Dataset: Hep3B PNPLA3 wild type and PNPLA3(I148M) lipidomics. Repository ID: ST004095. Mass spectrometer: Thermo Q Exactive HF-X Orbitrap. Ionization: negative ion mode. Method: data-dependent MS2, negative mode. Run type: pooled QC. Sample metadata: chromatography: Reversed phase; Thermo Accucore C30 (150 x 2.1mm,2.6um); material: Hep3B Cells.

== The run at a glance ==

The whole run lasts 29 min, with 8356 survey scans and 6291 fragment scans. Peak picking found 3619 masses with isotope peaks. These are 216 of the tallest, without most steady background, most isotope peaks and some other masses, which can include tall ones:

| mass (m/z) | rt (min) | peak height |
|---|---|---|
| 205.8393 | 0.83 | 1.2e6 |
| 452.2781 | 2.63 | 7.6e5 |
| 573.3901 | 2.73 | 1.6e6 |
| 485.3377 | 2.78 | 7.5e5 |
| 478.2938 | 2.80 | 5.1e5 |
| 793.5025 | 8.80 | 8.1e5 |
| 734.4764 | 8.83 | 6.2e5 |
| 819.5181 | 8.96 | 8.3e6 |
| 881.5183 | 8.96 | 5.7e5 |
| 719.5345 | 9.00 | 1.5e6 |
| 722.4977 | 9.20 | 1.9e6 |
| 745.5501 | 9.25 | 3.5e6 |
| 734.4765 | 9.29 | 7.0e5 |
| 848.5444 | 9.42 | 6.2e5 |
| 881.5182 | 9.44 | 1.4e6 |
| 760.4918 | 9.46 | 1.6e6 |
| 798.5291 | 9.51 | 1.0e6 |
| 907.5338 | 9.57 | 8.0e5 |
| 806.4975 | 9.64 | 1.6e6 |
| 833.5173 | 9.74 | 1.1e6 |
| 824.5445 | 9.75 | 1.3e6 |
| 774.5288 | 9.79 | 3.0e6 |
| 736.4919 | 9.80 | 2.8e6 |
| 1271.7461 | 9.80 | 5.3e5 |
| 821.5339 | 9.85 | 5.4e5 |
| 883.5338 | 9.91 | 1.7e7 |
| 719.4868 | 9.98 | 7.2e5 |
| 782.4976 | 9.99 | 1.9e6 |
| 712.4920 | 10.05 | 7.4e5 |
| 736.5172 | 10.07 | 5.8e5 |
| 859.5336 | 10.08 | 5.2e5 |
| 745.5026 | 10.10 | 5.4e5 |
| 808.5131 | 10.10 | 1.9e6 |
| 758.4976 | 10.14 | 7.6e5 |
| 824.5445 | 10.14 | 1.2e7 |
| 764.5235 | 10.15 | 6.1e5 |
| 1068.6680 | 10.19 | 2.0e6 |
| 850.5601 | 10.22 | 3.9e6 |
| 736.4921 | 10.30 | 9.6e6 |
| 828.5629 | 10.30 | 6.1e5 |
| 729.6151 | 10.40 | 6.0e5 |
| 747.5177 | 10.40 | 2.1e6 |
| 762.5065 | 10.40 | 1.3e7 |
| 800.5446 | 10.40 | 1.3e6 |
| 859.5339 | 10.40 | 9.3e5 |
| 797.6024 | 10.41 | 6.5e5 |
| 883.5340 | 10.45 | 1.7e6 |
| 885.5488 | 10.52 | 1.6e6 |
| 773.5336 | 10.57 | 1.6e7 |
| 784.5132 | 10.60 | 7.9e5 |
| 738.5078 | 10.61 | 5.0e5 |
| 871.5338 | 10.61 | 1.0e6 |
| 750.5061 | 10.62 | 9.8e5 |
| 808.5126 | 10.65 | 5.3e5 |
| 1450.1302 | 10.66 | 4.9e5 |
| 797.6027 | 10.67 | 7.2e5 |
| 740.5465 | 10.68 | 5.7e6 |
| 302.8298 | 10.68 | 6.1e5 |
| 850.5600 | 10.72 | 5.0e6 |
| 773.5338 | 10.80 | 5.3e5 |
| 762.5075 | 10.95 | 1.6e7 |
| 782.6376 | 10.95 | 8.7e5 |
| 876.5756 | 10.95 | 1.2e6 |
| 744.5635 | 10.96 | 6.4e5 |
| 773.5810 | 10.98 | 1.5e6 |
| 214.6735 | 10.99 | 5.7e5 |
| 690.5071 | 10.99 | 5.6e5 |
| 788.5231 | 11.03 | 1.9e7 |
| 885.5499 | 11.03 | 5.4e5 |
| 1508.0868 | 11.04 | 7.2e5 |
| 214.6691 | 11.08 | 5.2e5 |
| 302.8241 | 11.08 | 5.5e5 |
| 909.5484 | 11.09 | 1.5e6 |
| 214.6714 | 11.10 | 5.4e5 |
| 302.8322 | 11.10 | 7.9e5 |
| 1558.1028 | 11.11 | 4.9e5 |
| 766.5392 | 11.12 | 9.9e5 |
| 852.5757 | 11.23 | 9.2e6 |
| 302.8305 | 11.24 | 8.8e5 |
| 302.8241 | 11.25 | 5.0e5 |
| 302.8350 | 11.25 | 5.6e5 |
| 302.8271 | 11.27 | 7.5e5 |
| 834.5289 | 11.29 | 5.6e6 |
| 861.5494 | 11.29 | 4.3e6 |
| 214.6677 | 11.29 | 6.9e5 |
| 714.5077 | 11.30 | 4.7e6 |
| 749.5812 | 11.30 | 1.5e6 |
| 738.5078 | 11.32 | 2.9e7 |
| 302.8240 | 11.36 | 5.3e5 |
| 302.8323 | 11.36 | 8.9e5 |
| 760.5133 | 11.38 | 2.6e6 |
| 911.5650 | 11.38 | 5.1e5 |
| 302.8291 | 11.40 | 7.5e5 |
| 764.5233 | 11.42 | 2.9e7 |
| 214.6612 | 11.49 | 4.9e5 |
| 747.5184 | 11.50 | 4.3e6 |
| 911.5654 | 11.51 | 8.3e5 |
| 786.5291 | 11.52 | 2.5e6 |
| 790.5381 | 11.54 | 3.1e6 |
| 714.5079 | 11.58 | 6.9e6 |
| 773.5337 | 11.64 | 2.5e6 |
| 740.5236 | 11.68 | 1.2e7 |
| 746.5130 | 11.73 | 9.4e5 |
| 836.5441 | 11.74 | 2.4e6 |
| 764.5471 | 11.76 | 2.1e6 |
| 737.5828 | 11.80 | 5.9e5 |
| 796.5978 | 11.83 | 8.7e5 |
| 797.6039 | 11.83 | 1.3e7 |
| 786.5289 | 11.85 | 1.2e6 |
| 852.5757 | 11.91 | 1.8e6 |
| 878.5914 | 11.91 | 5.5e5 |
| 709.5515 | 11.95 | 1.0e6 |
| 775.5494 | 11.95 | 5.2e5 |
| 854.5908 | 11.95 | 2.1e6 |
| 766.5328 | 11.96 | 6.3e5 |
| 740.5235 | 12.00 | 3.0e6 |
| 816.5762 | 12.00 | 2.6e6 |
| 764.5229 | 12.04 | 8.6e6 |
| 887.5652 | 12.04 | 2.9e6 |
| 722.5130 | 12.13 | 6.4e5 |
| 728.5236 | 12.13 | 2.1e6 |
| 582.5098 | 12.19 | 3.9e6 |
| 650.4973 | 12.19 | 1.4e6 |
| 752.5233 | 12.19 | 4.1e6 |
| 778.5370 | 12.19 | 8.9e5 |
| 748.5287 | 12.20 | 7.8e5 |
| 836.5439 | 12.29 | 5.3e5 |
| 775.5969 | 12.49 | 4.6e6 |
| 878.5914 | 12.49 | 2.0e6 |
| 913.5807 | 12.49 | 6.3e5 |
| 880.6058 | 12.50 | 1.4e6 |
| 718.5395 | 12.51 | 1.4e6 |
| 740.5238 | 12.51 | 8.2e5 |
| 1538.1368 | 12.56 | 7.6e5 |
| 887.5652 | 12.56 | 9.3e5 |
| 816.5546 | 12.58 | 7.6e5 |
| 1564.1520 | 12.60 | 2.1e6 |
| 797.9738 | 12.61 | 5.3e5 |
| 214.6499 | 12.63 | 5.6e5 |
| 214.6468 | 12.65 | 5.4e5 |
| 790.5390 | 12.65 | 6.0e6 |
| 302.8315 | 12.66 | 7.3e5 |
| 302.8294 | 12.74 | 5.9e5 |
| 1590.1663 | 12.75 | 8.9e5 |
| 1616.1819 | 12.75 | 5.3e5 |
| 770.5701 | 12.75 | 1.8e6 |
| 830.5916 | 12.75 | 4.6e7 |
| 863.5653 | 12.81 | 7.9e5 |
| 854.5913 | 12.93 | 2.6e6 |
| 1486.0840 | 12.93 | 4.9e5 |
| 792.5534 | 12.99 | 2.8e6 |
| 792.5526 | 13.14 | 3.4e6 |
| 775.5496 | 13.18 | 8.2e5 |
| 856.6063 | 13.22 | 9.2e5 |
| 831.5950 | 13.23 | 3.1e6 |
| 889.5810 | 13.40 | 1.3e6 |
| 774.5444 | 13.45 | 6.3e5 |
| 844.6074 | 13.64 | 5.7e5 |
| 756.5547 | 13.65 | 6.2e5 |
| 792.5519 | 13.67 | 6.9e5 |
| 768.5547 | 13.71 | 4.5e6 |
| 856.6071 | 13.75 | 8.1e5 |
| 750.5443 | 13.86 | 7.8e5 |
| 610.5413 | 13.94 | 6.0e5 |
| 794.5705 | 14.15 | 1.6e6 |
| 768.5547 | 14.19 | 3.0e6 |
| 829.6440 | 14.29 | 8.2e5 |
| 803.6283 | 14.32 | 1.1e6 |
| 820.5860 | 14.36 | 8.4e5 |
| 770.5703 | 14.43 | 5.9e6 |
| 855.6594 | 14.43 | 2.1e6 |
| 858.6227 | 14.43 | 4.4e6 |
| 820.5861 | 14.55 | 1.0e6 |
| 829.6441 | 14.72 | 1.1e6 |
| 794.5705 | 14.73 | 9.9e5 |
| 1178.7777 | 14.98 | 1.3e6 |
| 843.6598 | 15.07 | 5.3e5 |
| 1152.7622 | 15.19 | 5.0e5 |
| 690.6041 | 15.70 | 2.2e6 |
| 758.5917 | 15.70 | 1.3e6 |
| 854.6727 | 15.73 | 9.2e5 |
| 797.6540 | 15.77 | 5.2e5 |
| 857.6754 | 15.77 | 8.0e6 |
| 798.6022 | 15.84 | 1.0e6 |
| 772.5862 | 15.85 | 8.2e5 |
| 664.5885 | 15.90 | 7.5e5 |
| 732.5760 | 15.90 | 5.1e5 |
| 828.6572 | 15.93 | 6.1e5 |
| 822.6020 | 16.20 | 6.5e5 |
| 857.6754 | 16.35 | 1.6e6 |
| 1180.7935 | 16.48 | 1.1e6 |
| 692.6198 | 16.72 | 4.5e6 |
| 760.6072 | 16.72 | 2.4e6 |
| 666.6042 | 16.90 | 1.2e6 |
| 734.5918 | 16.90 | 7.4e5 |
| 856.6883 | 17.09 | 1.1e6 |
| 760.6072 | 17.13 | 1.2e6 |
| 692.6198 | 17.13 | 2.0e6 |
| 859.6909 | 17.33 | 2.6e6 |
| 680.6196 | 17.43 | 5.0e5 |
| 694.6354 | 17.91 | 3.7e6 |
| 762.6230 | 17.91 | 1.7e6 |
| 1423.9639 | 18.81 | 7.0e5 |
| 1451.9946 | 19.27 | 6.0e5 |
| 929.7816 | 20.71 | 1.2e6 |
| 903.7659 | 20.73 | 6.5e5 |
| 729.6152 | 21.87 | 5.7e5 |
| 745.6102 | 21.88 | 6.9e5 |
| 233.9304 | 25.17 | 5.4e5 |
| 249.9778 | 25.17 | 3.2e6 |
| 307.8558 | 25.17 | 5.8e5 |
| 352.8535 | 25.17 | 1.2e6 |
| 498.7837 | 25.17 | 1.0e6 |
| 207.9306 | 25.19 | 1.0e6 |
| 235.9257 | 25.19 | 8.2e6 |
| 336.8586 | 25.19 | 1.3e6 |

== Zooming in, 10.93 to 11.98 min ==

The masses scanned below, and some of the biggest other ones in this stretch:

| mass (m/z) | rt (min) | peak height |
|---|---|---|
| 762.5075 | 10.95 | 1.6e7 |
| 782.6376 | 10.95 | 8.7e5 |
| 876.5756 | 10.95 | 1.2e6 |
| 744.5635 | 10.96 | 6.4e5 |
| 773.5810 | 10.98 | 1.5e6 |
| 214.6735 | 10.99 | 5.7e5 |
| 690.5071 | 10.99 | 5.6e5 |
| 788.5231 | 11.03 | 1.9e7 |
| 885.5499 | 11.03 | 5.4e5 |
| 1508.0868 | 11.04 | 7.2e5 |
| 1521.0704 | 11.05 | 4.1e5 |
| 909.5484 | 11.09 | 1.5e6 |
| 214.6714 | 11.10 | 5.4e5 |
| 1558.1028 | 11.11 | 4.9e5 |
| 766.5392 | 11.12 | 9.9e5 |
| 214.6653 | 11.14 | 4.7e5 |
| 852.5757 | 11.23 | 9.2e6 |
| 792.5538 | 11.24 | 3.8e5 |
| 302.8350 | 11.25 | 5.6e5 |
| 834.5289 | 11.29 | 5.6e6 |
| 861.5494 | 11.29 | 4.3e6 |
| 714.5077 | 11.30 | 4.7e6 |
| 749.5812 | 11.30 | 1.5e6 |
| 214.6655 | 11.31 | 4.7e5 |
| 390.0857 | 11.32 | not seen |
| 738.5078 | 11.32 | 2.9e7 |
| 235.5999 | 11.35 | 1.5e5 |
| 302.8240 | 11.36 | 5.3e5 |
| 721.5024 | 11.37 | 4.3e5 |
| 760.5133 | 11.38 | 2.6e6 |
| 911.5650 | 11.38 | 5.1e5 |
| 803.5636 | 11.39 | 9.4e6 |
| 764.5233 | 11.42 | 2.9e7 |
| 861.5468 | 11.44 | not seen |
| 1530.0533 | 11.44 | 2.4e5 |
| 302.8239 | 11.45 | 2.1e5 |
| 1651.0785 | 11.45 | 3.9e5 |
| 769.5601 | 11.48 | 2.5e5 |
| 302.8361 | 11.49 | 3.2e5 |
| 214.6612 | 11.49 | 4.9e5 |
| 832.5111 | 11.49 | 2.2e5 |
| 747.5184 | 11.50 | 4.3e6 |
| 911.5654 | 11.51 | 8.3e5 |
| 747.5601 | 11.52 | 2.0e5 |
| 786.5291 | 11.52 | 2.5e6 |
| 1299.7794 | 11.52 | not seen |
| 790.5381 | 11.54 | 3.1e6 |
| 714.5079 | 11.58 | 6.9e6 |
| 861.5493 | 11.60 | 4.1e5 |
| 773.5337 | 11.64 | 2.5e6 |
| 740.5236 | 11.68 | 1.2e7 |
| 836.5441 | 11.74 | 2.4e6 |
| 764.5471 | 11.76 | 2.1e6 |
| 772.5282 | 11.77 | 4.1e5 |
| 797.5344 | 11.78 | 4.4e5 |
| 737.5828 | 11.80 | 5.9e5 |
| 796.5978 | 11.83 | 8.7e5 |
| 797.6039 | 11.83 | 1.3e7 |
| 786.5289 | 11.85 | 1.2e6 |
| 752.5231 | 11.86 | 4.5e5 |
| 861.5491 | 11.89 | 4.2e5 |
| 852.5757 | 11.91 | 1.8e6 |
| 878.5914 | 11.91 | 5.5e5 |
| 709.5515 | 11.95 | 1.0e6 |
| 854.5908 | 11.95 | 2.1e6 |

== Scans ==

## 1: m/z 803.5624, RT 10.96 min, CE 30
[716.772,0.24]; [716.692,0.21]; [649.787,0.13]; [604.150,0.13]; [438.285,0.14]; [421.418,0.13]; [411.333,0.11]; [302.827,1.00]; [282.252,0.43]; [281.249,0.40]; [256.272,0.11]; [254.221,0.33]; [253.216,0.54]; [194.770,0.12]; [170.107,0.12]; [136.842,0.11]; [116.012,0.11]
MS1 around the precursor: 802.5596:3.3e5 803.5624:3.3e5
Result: Composition C43H81NO10P-; not identified further. What was isolated is the M+1 isotope of that ion.

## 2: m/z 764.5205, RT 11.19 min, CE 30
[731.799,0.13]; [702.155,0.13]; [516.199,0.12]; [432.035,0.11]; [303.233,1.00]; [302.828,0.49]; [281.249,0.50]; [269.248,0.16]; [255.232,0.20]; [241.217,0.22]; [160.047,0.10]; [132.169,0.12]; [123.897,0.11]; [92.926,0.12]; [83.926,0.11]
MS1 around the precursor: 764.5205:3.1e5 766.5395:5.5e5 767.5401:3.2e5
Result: Best ion formula, uncertain: C43H75NO8P-. This scan alone may not settle the call.
Peaks:
  241.217 C15H29O2-
  255.232 C16H31O2-
  269.248 C17H33O2-
  281.249 C18H33O2-
  303.233 C20H31O2-

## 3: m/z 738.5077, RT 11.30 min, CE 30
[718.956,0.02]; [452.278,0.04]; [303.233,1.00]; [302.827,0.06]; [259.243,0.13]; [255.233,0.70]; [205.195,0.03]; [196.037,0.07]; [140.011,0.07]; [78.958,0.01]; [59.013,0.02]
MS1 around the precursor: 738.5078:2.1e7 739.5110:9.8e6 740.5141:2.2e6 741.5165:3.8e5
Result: Level 3: PE 16:0_20:4 | C41H74NO8P | [M-H]-.
Peaks:
  140.011 C2H7NO4P-
  196.037 C5H11NO5P-
  255.233 C16H31O2-
  259.243 C19H31-
  303.233 C20H31O2-
  452.278 C21H43NO7P-

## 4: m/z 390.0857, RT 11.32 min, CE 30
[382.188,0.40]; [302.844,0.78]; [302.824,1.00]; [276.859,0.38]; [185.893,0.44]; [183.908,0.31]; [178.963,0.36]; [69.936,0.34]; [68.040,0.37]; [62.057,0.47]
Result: Reads as inorganic or metal-containing ion.

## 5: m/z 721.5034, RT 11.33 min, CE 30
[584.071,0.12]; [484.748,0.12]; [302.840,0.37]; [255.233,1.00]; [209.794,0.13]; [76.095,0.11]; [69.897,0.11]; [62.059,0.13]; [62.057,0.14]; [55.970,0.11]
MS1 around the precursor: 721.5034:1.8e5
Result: Best ion formula, uncertain: C38H74O10P-.

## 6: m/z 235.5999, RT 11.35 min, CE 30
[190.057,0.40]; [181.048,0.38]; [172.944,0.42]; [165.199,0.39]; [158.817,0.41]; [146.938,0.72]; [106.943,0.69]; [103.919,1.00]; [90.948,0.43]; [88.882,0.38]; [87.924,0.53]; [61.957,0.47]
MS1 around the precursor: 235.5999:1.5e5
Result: Reads as inorganic or metal-containing ion.

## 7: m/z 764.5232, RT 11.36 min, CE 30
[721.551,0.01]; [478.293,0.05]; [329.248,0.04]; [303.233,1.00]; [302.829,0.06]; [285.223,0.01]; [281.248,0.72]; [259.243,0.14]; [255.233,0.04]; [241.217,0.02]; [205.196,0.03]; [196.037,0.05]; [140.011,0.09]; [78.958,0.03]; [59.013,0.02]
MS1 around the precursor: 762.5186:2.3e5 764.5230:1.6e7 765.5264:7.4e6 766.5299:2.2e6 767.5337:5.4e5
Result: Level 3: PE 18:1_20:4 | C43H76NO8P | [M-H]-.
Peaks:
  140.011 C2H7NO4P-
  196.037 C5H11NO5P-
  255.233 C16H31O2-
  259.243 C19H31-
  281.248 C18H33O2-
  303.233 C20H31O2-
  478.293 C23H45NO7P-

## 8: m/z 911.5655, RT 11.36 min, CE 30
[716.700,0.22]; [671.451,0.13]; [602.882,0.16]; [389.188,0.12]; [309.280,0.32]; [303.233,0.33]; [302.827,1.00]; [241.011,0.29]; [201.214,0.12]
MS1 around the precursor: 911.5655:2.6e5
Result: phosphatidylinositol; PI 20:1_20:4; C49H85O13P; [M-H]-.
Peaks:
  241.011 C6H10O8P-
  303.233 C20H31O2-
  309.280 C20H37O2-
  389.188 C22H30O4P-

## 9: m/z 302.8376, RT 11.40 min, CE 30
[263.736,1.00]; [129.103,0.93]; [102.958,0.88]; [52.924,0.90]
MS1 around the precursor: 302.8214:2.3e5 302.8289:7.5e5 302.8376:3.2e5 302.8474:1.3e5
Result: Reads as inorganic or metal-containing ion. The spectrum may be mixed.

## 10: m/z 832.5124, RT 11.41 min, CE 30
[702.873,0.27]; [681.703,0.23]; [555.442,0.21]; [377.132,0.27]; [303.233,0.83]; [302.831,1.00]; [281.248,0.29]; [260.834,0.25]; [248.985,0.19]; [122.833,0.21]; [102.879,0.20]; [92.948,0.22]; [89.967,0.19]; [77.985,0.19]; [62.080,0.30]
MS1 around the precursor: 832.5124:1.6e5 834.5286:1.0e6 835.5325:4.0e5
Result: Best ion formula, uncertain: C44H76NNaO10P-. This ion alone may not settle the call. Much of the strong signal is not assigned to this ion.

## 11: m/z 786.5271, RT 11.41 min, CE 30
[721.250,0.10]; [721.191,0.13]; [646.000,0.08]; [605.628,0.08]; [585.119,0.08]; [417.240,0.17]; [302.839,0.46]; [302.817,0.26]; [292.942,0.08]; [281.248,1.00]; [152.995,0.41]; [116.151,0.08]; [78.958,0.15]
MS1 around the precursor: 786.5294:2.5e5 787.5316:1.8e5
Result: Best ion formula, uncertain: C42H77NO10P-. Likely class: Glycerophospholipids.
Peaks:
  152.995 C3H6O5P-
  281.248 C18H33O2-
  417.240 C21H38O6P-

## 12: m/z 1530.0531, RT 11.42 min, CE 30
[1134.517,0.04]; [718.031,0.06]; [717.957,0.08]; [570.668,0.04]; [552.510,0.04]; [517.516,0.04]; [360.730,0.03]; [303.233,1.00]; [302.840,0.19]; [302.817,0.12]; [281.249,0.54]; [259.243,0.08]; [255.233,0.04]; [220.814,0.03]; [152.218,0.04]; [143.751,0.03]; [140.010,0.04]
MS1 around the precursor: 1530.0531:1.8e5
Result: Comes out with scan 7, and together they fit one molecule, C43H76NO8P, as [M-H]- there and [2M-H]- here. [2M-H]- of PE 38:5, C43H76NO8P. This ion alone may not settle the call.
Peaks:
  255.233 C16H31O2-
  259.243 C19H31-
  281.249 C18H33O2-
  303.233 C20H31O2-

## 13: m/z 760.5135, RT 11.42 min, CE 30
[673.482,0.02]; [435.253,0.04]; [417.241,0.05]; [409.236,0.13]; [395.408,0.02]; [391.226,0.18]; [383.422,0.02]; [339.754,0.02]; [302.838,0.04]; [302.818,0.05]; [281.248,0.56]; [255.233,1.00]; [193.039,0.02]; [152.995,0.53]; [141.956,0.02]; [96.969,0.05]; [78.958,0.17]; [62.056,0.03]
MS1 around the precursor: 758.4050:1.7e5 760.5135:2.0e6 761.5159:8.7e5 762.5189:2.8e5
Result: Composition C40H75NO10P-; not identified further.
Peaks:
  152.995 C3H6O5P-
  255.233 C16H31O2-
  281.248 C18H33O2-
  391.226 C19H36O6P-
  409.236 C19H38O7P-
  417.241 C21H38O6P-

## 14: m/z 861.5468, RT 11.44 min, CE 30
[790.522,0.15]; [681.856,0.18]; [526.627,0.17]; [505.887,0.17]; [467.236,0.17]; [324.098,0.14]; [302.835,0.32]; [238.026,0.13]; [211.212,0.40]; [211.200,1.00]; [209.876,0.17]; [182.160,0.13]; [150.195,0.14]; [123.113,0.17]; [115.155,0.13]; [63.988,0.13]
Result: Best ion formula, uncertain: C45H82O13P-. This scan alone may not settle the call. Much of the strong signal is not assigned to this ion.

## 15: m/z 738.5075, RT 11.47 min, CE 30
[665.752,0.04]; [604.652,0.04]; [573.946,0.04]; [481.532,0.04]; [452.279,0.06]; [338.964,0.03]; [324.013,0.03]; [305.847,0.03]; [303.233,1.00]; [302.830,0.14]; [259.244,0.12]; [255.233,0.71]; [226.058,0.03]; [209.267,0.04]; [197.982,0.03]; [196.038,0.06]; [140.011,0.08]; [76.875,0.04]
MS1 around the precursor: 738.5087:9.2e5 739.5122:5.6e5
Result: [M-H]- of PE 16:0_20:4, C41H74NO8P (rule-based lipid annotation).
Peaks:
  196.038 C5H11NO5P-
  255.233 C16H31O2-
  259.244 C19H31-
  303.233 C20H31O2-
  452.279 C21H43NO7P-

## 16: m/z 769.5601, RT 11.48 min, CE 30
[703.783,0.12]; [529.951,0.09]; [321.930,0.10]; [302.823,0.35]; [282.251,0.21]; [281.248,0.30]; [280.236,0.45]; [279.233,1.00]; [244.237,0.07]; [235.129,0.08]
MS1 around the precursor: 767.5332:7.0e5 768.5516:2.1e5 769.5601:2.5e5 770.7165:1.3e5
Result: Likely the lipid PE 38:3 (C43H80NO8P, [M-H]-). What was isolated is the M+1 isotope of that ion.

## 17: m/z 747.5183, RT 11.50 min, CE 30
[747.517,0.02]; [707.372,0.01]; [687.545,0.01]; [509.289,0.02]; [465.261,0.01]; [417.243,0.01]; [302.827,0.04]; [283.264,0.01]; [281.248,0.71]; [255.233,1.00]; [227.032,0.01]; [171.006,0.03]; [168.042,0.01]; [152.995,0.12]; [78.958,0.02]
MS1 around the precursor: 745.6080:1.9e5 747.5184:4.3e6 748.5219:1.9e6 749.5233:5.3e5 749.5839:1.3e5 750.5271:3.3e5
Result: Fragments are those of a phosphatidylglycerol (or its isomer BMP). Mass fits PG 16:0_18:1, C40H77O10P, as [M-H]-. Double-bond positions are not determined.
Peaks:
  152.995 C3H6O5P-
  255.233 C16H31O2-
  281.248 C18H33O2-
  747.517 C40H76O10P- precursor

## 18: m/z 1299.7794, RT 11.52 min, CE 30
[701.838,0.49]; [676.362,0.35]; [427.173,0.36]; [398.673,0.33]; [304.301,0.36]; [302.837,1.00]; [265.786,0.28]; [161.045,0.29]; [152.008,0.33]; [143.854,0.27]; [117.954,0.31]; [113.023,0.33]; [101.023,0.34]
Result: Best ion formula, uncertain: C63H115N2O25-. Much of the strong signal is not assigned to this ion.

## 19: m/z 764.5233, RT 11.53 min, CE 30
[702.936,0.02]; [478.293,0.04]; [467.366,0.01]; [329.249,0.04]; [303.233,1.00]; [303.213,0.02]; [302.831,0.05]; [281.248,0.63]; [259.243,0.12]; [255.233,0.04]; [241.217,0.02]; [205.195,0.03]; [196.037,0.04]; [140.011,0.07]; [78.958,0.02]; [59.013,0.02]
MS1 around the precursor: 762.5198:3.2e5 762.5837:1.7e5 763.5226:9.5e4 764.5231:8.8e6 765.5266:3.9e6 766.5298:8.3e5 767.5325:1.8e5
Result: phosphatidylethanolamine; PE 18:1_20:4; C43H76NO8P; [M-H]-. Chain lengths come from the fragments; sn-positions and double-bond positions are open.
Peaks:
  140.011 C2H7NO4P-
  255.233 C16H31O2-
  259.243 C19H31-
  281.248 C18H33O2-
  303.233 C20H31O2-

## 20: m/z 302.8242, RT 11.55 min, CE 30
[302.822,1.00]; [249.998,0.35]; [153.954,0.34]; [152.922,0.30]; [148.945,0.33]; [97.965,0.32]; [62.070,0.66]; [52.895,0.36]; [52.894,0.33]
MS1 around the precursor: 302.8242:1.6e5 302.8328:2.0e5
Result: Reads as inorganic or metal-containing ion. The spectrum may be mixed.

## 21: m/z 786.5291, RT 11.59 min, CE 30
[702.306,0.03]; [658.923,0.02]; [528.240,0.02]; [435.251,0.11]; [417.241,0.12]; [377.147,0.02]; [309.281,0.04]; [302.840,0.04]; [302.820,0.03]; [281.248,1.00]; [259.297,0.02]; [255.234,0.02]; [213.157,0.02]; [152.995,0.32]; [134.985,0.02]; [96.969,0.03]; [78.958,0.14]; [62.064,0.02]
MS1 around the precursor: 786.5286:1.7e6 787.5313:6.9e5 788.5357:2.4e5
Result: Composition C42H77NO10P-; not identified further.
Peaks:
  152.995 C3H6O5P-
  281.248 C18H33O2-
  417.241 C21H38O6P-
  435.251 C21H40O7P-

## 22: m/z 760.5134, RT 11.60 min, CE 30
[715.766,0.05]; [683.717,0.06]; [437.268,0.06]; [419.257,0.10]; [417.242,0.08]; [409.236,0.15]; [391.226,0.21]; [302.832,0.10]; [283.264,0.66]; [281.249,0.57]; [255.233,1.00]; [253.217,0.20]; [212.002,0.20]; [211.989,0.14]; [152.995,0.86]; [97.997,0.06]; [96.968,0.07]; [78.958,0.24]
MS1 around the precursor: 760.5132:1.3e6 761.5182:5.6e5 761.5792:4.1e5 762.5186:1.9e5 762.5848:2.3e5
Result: Composition C40H75NO10P-; not identified further.
Peaks:
  152.995 C3H6O5P-
  253.217 C16H29O2-
  255.233 C16H31O2-
  281.249 C18H33O2-
  283.264 C18H35O2-
  391.226 C26H31O3-
  409.236 C19H38O7P-
  417.242 C21H38O6P-
  419.257 C21H40O6P-
  437.268 C21H42O7P-

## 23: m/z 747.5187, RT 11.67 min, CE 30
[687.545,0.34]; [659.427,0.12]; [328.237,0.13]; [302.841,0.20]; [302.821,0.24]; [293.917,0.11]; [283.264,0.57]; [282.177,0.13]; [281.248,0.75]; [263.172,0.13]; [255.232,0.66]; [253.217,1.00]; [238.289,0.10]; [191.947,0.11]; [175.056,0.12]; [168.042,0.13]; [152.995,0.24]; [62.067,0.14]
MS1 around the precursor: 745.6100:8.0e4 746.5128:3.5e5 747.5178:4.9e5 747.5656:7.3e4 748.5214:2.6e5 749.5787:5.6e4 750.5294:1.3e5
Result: Fragments are those of a phosphatidylglycerol (or its isomer BMP). Mass fits PG 34:1, C40H77O10P, as [M-H]-.
Peaks:
  152.995 C3H6O5P-
  168.042 C8H8O4-•
  191.947 C4HO7P-•
  253.217 C16H29O2-
  255.232 C16H31O2-
  281.248 C18H33O2-
  283.264 C18H35O2-
  659.427 C35H64O9P-

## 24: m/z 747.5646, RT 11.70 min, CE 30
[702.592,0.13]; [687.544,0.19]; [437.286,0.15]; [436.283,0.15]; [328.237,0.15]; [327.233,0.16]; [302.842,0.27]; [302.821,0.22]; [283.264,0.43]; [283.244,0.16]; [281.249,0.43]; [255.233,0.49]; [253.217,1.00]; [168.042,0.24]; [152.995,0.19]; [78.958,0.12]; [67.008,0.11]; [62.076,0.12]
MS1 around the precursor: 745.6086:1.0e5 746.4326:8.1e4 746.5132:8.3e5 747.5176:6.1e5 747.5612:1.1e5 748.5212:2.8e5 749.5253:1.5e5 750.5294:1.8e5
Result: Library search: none. Tentative formulas, best first: C40H80N2O8P-, score 0.17. The spectrum may be mixed.

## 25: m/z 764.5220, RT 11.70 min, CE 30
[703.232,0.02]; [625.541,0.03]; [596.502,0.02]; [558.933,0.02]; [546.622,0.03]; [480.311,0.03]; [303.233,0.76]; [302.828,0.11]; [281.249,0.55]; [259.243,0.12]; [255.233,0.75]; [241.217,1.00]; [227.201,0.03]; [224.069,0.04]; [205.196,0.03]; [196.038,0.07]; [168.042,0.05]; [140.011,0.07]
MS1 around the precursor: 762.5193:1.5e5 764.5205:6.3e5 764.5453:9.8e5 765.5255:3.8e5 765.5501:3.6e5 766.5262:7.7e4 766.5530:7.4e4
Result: C43H75NO8P-; most likely C43H76NO8P as [M-H]-. No structure assigned. The spectrum may be mixed.
Peaks:
  140.011 C2H7NO4P-
  168.042 C4H11NO4P-
  196.038 C5H11NO5P-
  224.069 C7H15NO5P-
  241.217 C15H29O2-
  255.233 C16H31O2-
  259.243 C19H31-
  281.249 C18H33O2-
  303.233 C20H31O2-

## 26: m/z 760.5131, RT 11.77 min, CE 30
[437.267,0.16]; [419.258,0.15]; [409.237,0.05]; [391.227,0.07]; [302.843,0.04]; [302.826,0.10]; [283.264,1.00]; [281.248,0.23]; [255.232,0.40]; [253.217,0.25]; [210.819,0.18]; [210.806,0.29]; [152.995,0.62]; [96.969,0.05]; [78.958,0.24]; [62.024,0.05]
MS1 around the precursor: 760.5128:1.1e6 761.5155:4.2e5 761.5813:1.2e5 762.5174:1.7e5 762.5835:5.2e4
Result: Composition C40H75NO10P-; not identified further.
Peaks:
  96.969 H2O4P-
  152.995 C3H6O5P-
  253.217 C16H29O2-
  255.232 C16H31O2-
  281.248 C18H33O2-
  283.264 C18H35O2-
  391.227 C26H31O3-
  409.237 C19H38O7P-
  437.267 C21H42O7P-

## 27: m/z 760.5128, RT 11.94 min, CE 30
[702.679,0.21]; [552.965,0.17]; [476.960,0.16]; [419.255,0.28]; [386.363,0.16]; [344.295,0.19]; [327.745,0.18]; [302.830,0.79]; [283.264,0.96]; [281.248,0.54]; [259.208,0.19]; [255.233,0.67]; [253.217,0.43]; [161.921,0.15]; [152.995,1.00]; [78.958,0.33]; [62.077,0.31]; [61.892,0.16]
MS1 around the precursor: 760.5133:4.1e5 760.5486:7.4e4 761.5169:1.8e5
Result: Composition C40H75NO10P-; not identified further.
Peaks:
  152.995 C3H6O5P-
  253.217 C16H29O2-
  255.233 C16H31O2-
  281.248 C18H33O2-
  283.264 C18H35O2-
  344.295 C23H38NO-
  386.363 C23H48NO3-
  419.255 C21H40O6P-

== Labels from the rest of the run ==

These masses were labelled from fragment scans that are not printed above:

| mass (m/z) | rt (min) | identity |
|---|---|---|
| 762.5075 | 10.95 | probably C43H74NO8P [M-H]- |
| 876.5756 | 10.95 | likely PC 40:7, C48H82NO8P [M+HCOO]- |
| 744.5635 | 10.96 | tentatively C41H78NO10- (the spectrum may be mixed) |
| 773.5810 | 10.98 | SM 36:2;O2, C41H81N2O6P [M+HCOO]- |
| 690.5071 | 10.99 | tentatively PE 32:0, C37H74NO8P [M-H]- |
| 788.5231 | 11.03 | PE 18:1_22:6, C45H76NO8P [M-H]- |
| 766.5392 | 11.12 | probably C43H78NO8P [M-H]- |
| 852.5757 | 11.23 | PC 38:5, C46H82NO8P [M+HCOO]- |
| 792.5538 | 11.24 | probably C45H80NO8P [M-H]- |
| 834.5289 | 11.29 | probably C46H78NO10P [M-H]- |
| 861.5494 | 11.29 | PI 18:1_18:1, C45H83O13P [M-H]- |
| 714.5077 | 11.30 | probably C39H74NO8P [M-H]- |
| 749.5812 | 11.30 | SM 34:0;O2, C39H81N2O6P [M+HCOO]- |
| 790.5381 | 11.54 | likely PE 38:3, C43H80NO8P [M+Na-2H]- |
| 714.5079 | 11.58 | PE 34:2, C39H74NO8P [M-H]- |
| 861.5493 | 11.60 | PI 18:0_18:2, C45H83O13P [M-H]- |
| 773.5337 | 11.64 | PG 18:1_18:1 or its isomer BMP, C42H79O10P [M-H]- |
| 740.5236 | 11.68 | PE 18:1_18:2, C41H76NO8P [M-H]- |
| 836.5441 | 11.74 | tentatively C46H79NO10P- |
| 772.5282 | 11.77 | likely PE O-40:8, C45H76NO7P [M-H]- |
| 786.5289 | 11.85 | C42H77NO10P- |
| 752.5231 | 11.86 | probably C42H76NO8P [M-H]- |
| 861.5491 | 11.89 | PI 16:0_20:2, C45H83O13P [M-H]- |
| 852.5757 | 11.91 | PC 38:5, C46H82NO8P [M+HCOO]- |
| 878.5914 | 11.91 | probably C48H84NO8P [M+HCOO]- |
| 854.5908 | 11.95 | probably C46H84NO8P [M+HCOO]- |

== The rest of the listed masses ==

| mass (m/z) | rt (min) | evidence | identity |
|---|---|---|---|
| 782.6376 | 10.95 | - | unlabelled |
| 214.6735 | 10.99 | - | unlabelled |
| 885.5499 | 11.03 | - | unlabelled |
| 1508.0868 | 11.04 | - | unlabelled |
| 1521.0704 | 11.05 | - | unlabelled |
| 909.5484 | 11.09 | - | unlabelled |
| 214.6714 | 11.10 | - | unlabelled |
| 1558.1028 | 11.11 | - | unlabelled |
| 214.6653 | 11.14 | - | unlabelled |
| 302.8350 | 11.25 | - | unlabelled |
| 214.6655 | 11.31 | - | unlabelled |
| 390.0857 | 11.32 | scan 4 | probably an inorganic or metal-containing ion (not in the survey scan, so doubtful) |
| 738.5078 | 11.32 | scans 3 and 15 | PE 16:0_20:4, C41H74NO8P [M-H]- |
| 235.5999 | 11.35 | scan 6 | probably an inorganic or metal-containing ion |
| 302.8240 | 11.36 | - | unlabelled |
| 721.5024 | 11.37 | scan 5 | tentatively C38H74O10P- |
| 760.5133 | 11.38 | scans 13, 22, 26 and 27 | C40H75NO10P- |
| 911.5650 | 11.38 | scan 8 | PI 20:1_20:4, C49H85O13P [M-H]- |
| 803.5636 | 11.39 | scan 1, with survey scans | probably an isotope peak of 802.5602 |
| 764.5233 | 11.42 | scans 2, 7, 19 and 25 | PE 18:1_20:4, C43H76NO8P [M-H]- |
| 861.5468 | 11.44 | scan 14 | tentatively C45H82O13P- (the spectrum may be mixed) (not in the survey scan, so doubtful) |
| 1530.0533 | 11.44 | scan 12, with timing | probably [2M-H]- of the molecule that gives 764.5233 (PE 18:1_20:4) |
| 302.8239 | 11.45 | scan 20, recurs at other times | probably an inorganic or metal-containing ion (perhaps background, or a peak's tail) |
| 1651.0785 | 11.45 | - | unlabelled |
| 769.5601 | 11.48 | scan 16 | perhaps an isotope peak of C43H79NO8P- |
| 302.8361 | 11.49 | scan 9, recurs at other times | probably an inorganic or metal-containing ion (perhaps background, or a peak's tail) |
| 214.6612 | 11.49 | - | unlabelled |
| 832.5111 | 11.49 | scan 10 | tentatively C44H76NNaO10P- (the spectrum may be mixed) |
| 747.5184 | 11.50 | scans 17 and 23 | PG 16:0_18:1 or its isomer BMP, C40H77O10P [M-H]- |
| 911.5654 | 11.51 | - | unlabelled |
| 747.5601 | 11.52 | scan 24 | unlabelled |
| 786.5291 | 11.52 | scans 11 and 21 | tentatively C42H77NO10P- |
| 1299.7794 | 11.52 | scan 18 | tentatively C63H115N2O25- (the spectrum may be mixed) (not in the survey scan, so doubtful) |
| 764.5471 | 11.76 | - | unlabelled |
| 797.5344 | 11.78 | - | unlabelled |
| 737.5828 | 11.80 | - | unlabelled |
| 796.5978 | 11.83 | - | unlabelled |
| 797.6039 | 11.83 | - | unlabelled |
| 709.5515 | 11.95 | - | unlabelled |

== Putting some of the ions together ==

- At 11.42 min, 2 masses probably come from one molecule, PE 18:1_20:4 (C43H76NO8P): 764.5233 [M-H]- and 1530.0533 [2M-H]-.